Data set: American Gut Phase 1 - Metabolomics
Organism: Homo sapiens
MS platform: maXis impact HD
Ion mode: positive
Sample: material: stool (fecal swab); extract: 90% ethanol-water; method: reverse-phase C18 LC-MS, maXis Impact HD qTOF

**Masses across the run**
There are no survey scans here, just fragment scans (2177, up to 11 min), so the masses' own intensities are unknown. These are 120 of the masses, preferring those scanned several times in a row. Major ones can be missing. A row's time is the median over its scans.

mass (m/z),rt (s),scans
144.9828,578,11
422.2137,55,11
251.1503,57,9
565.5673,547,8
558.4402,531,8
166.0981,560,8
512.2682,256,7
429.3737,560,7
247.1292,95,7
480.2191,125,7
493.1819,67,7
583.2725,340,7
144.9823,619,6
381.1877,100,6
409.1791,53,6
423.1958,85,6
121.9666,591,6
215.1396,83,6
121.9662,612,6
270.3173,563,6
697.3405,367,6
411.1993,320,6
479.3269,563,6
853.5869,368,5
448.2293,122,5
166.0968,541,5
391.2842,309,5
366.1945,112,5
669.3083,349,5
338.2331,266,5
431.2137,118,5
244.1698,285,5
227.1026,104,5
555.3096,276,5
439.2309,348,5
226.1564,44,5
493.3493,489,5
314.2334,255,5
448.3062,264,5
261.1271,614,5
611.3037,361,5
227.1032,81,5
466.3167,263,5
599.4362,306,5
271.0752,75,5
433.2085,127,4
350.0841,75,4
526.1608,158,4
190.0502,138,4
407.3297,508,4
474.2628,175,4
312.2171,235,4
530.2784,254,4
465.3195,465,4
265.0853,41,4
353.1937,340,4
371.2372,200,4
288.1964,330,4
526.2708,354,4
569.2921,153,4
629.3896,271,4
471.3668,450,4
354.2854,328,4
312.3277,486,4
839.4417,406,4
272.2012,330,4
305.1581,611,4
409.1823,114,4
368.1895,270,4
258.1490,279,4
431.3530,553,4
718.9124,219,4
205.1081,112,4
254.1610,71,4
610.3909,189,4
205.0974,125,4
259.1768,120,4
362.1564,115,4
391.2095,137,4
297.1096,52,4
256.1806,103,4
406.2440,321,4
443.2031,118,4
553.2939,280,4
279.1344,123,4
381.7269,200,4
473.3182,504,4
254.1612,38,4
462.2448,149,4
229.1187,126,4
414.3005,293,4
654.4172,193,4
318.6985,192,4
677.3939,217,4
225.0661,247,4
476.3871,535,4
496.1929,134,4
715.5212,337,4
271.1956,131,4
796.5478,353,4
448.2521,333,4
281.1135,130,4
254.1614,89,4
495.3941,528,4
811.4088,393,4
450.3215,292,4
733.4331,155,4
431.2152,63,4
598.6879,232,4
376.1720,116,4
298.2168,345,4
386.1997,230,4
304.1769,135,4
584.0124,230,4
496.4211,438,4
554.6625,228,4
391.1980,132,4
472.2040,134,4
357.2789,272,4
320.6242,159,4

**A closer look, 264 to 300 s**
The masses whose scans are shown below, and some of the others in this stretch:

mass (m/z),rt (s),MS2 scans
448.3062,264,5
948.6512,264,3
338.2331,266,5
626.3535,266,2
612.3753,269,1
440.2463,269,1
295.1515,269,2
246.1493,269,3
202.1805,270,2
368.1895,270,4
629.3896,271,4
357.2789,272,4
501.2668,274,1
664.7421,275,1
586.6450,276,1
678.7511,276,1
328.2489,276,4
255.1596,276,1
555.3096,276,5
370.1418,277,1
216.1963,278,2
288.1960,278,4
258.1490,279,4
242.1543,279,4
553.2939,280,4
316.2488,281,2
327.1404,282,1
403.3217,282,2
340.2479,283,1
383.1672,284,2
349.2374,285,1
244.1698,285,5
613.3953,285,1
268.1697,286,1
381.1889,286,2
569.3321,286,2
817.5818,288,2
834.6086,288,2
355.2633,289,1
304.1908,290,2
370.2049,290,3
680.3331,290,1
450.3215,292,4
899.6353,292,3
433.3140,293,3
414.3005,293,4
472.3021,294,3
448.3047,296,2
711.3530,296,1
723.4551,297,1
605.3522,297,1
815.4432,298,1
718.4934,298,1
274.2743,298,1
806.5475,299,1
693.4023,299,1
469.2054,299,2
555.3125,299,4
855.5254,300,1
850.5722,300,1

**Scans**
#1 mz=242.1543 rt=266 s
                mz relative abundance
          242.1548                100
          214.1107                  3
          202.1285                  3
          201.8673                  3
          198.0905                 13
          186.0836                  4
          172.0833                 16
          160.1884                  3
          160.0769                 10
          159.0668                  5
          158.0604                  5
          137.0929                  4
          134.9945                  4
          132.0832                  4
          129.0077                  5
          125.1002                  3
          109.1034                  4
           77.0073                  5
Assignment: Ion formula C16H20NO+; adduct and structure open. This scan alone may not settle the call.

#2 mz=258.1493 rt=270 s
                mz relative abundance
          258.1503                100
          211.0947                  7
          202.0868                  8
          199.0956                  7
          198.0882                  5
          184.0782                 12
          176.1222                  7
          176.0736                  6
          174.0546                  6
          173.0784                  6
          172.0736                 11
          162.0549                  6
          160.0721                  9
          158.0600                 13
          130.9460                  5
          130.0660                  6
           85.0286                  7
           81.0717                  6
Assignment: Ion formula C16H20NO2+; adduct and structure open.

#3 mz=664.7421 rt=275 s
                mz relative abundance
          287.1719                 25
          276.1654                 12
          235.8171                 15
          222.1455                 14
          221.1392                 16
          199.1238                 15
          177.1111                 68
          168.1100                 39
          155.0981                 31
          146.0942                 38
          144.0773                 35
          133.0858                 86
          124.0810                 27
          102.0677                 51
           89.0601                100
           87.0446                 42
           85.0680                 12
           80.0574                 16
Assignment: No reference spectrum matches. Formula: undetermined. By mass alone: 144.0773 C5H10N3O2+, 89.0601 C4H9O2+, 87.0446 C4H7O2+. Possible markers: 89.0601 (polyethylene glycol unit).

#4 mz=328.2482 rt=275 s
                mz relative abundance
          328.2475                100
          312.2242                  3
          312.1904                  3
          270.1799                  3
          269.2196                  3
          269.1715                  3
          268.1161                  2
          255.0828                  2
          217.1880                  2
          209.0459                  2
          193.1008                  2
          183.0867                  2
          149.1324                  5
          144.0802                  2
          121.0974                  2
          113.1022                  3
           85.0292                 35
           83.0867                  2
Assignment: Ion formula C18H34NO4+; adduct and structure open. Confidence 0.94.
Annotated peaks: 85.0292 C4H5O2+ | 144.0802 C10H10N+ | 149.1324 C11H17+ | 328.2475 C18H34NO4+ precursor

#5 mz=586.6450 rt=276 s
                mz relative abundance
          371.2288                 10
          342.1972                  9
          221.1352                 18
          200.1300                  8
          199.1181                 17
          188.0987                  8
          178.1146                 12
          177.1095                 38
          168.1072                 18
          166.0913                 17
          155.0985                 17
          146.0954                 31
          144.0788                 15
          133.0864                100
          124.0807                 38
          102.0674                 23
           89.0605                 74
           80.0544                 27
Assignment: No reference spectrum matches. Formula: undetermined.

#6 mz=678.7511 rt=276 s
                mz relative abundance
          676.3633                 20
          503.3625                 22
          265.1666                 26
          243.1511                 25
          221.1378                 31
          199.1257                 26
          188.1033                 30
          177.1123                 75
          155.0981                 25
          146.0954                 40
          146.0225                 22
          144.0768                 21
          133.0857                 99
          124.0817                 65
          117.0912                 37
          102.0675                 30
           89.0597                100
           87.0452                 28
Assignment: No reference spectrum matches. Formula: undetermined. By mass alone: 144.0768 C5H10N3O2+, 117.0912 C6H13O2+, 89.0597 C4H9O2+. Possible markers: 89.0597 (polyethylene glycol unit).

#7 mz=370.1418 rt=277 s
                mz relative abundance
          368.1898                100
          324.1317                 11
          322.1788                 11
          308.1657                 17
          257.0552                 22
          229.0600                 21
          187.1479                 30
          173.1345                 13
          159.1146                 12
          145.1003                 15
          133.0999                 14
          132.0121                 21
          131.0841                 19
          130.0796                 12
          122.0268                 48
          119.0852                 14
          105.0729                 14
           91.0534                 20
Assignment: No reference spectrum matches. Formula: undetermined.

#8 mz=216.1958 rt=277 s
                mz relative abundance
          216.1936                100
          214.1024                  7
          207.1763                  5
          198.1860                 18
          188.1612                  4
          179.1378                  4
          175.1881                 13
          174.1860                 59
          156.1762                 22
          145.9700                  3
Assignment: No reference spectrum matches. Formula: undetermined. Losses from the precursor: H2O to 198.1860, C2H2O to 174.1860. By mass alone: 174.1860 C10H24NO+.

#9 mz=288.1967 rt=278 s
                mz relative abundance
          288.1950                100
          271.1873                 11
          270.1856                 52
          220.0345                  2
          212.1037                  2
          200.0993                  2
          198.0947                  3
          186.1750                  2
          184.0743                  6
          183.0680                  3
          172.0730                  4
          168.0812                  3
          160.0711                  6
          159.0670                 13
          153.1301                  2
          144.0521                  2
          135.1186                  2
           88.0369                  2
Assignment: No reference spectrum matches. Tentative formulas, best first: C18H26NO2+, score 0.39. Losses from the precursor: H2O to 270.1856.

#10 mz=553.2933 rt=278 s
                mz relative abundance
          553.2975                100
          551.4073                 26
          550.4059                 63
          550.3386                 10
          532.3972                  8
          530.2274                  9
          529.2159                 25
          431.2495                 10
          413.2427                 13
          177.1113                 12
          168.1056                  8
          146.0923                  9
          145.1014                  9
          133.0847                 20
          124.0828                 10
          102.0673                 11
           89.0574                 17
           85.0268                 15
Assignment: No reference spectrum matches. Formula: undetermined. By mass alone: 146.0923 C5H12N3O2+, 145.1014 C11H13+.

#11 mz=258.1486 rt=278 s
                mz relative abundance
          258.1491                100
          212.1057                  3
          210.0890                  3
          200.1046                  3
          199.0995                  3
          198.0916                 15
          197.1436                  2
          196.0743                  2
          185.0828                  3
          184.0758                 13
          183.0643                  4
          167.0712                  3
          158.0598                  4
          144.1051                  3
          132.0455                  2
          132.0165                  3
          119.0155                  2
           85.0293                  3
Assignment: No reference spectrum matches. Tentative formulas, best first: C16H20NO2+, score 0.51. If right, neutral C16H19NO2, [M+H]+. If C16H20NO2+: fragment formulas: 198.0916 C13H12NO+, 184.0758 C12H10NO+, 158.0598 C10H8NO+, 132.0455 C8H6NO+, 85.0293 C4H5O2+.

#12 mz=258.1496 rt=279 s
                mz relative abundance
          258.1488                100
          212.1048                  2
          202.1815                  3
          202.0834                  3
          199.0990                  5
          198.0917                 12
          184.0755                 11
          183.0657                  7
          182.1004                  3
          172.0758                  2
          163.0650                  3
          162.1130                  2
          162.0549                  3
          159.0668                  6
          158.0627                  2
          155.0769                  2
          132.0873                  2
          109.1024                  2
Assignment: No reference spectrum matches. Formula: undetermined.

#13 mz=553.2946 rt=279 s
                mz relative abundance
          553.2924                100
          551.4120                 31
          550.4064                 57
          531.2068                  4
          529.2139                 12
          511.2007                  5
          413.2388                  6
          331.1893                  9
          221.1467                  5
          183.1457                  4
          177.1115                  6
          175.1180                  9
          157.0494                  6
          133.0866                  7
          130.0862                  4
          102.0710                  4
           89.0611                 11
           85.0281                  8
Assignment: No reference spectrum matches. Formula: undetermined. By mass alone: 130.0862 C6H12NO2+, 85.0281 C4H5O2+.

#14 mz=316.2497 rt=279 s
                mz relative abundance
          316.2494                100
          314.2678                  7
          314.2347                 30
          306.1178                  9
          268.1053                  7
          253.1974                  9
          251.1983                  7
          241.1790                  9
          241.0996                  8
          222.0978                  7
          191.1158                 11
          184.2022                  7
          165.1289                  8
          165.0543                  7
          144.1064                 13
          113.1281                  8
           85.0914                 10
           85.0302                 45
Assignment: Ion formula C17H34NO4+; adduct and structure open. This scan alone may not settle the call.

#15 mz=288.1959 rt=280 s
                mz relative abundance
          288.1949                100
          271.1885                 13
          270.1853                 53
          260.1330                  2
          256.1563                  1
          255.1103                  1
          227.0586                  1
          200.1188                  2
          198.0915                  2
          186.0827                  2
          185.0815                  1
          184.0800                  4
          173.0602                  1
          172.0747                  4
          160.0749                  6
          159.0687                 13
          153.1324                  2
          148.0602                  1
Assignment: Best ion formula, uncertain: C18H26NO2+. This spectrum alone may not be enough to confirm it. Confidence 0.56.
Annotated peaks: 159.0687 C10H9NO+• | 270.1853 C18H24NO+ (loss of H2O) | 288.1949 C18H26NO2+ precursor

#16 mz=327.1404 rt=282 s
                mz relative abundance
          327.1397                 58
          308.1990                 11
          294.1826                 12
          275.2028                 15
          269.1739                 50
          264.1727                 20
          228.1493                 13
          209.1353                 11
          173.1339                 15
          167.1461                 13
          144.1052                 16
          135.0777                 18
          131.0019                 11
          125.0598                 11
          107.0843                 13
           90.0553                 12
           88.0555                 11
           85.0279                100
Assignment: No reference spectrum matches. Formula: undetermined. By mass alone: 125.0598 C7H9O2+, 90.0553 C3H8NO2+.

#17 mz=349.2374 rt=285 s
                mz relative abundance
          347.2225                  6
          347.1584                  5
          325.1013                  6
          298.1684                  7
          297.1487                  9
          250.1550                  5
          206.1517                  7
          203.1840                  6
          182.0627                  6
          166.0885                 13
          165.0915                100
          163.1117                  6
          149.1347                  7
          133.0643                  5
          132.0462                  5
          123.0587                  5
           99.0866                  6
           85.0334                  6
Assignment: C21H33O4+; most likely C21H32O4 as [M+H]+. No structure assigned. Confidence 0.82.
Annotated peaks: 133.0643 C9H9O+ | 163.1117 C11H15O+ | 165.0915 C10H13O2+
Possible structures for C21H32O4 [M+H]+ (probability): 7'-Carboxy-alpha-chromanol, Cc1c(C)c2c(c(C)c1O)CCC(C)(CCCC(C)CCC(=O)O)O2 38% | other 62%

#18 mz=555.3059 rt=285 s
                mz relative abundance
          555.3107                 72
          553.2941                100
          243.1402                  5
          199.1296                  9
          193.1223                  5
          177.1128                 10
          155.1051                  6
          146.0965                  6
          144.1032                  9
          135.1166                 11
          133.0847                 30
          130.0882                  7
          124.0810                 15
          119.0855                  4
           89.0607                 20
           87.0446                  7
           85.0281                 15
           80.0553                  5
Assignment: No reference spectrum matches. Formula: undetermined. By mass alone: 146.0965 C10H12N+, 135.1166 C10H15+, 87.0446 C4H7O2+, 85.0281 C4H5O2+.

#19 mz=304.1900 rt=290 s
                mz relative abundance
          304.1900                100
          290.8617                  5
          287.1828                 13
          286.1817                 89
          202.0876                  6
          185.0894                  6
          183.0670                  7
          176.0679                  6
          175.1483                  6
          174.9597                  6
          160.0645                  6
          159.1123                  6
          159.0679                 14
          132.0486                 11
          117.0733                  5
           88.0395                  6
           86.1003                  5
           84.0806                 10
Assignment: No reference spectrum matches. Formula: undetermined. By mass alone: 88.0395 C3H6NO2+, 84.0806 C5H10N+.

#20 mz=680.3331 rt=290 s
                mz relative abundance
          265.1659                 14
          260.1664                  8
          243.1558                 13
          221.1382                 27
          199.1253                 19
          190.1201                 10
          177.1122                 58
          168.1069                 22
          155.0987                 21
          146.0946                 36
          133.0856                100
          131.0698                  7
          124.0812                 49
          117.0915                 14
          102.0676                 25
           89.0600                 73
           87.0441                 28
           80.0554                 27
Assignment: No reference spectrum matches. Formula: undetermined. By mass alone: 117.0915 C6H13O2+, 89.0600 C4H9O2+, 87.0441 C4H7O2+. Possible markers: 89.0600 (polyethylene glycol unit).

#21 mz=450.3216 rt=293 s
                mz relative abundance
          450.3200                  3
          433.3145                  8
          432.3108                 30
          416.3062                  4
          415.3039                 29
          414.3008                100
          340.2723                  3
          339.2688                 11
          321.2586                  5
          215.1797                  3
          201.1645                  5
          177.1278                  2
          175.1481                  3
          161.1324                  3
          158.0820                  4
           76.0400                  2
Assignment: Putatively Glycoursodeoxycholic acid (C26H43NO5, [M+H]+): CC(CCC(=O)NCC(=O)O)C1CCC2C3C(O)CC4CC(O)CCC4(C)C3CCC12C Ambiguous: Glycohyodeoxycholic acid (CC(CCC(=O)NCC(=O)O)C1CCC2C3CC(O)C4CC(O)CCC4(C)C3CCC12C) fits too. Compound class: Steroids and steroid derivatives.
Annotated peaks: 158.0820 C7H12NO3+ | 161.1324 C12H17+ | 175.1481 C13H19+ | 177.1278 C12H17O+ | 201.1645 C15H21+ | 215.1797 C16H23+ | 321.2586 C24H33+ | 339.2688 C24H35O+ | 414.3008 C26H40NO3+ (loss of 2 H2O) | 432.3108 C26H42NO4+ (loss of H2O) | 450.3200 C26H44NO5+ precursor

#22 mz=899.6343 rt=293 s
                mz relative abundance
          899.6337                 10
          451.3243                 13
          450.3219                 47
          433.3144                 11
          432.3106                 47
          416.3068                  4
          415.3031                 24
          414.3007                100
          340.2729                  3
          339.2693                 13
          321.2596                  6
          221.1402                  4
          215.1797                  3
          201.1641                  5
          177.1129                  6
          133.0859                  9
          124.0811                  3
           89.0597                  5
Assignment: Elutes with scan 21, and the two masses fit one molecule, C26H43NO5, as [M+H]+ there and [2M+H]+ here. That would make the ion C52H87N2O10+.
Annotated peaks: 201.1641 C15H21+ | 339.2693 C24H35O+ | 414.3007 C26H40NO3+ | 432.3106 C26H42NO4+ | 450.3219 C26H44NO5+ | 899.6337 C52H87N2O10+ precursor

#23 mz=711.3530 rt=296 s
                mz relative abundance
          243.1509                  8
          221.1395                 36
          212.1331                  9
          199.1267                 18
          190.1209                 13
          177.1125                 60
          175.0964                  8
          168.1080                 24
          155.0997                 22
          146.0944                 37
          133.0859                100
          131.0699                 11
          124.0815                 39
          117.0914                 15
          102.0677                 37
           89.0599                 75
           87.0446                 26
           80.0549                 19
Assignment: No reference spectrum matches. Formula: undetermined. By mass alone: 117.0914 C6H13O2+, 89.0599 C4H9O2+, 87.0446 C4H7O2+. Possible markers: 89.0599 (polyethylene glycol unit).

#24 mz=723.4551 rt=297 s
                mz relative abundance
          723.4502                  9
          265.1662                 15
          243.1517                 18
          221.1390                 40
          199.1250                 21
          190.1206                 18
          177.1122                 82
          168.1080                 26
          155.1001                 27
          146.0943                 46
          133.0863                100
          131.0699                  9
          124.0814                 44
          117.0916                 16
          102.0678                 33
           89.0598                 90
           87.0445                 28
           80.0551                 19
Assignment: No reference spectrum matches. Formula: undetermined. By mass alone: 117.0916 C6H13O2+, 89.0598 C4H9O2+, 87.0445 C4H7O2+. Possible markers: 89.0598 (polyethylene glycol unit).

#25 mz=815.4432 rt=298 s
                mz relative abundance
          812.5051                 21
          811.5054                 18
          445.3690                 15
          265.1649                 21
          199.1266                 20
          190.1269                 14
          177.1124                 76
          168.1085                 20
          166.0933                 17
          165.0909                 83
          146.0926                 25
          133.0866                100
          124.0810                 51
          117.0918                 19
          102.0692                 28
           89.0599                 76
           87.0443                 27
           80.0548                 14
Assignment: Best ion formula, uncertain: C41H67O16+. Confidence 0.82.
Annotated peaks: 87.0443 C4H7O2+ | 89.0599 C4H9O2+ | 117.0918 C6H13O2+ | 165.0909 C10H13O2+ | 177.1124 C8H17O4+ | 265.1649 C12H25O6+ | 445.3690 C29H49O3+

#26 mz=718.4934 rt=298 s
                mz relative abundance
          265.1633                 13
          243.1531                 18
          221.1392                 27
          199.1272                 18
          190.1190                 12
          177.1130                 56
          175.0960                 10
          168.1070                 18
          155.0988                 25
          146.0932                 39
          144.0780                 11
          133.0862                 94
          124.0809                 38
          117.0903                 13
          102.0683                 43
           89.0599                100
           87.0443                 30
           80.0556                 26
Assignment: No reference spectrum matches. Formula: undetermined. By mass alone: 146.0932 C5H12N3O2+, 89.0599 C4H9O2+, 87.0443 C4H7O2+. Possible markers: 89.0599 (polyethylene glycol unit).

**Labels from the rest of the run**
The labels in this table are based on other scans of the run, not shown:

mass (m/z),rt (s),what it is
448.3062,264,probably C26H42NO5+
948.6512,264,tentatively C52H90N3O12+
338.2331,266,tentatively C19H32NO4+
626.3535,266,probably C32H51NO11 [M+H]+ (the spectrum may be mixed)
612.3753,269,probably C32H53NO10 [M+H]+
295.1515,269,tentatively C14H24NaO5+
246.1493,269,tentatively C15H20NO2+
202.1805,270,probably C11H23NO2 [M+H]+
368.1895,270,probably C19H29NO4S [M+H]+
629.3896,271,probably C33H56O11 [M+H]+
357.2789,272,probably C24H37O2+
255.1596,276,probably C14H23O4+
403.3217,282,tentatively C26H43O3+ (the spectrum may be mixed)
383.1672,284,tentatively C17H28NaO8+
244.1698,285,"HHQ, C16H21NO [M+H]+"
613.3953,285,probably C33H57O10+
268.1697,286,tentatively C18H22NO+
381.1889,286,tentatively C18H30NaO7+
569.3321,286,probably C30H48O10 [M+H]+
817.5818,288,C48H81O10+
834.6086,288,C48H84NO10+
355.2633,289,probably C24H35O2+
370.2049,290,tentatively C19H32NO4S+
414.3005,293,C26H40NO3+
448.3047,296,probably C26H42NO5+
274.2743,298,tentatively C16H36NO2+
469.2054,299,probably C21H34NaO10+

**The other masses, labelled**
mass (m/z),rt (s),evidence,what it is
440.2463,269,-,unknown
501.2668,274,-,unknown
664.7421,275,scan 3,unknown
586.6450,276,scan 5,unknown
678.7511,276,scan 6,unknown
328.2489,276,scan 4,C18H34NO4+
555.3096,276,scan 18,unknown
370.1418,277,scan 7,unknown
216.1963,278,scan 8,unknown
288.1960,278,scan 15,tentatively C18H26NO2+
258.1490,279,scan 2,probably C16H20NO2+
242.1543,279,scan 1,probably C16H20NO+
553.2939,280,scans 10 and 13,unknown
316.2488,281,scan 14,probably C17H34NO4+
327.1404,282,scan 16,unknown
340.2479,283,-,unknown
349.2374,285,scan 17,probably C21H32O4 [M+H]+
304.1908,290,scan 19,unknown
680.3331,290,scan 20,unknown
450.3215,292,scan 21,"putatively Glycoursodeoxycholic acid or an isomer, C26H43NO5 [M+H]+"
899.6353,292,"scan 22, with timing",probably [2M+H]+ of the molecule that gives 450.3215 (putatively Glycoursodeoxycholic acid or an isomer)
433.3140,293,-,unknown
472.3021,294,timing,probably [M+Na]+ of the molecule that gives 450.3215 (putatively Glycoursodeoxycholic acid or an isomer)
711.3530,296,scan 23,unknown
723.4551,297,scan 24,unknown
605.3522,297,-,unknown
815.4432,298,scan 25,tentatively C41H67O16+
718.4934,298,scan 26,unknown
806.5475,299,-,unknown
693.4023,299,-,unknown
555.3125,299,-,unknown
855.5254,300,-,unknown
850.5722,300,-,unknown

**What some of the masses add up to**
- At 292 s, 3 masses probably come from one molecule, putatively Glycoursodeoxycholic acid or an isomer (C26H43NO5): 450.3215 [M+H]+, 472.3021 [M+Na]+ and 899.6353 [2M+H]+.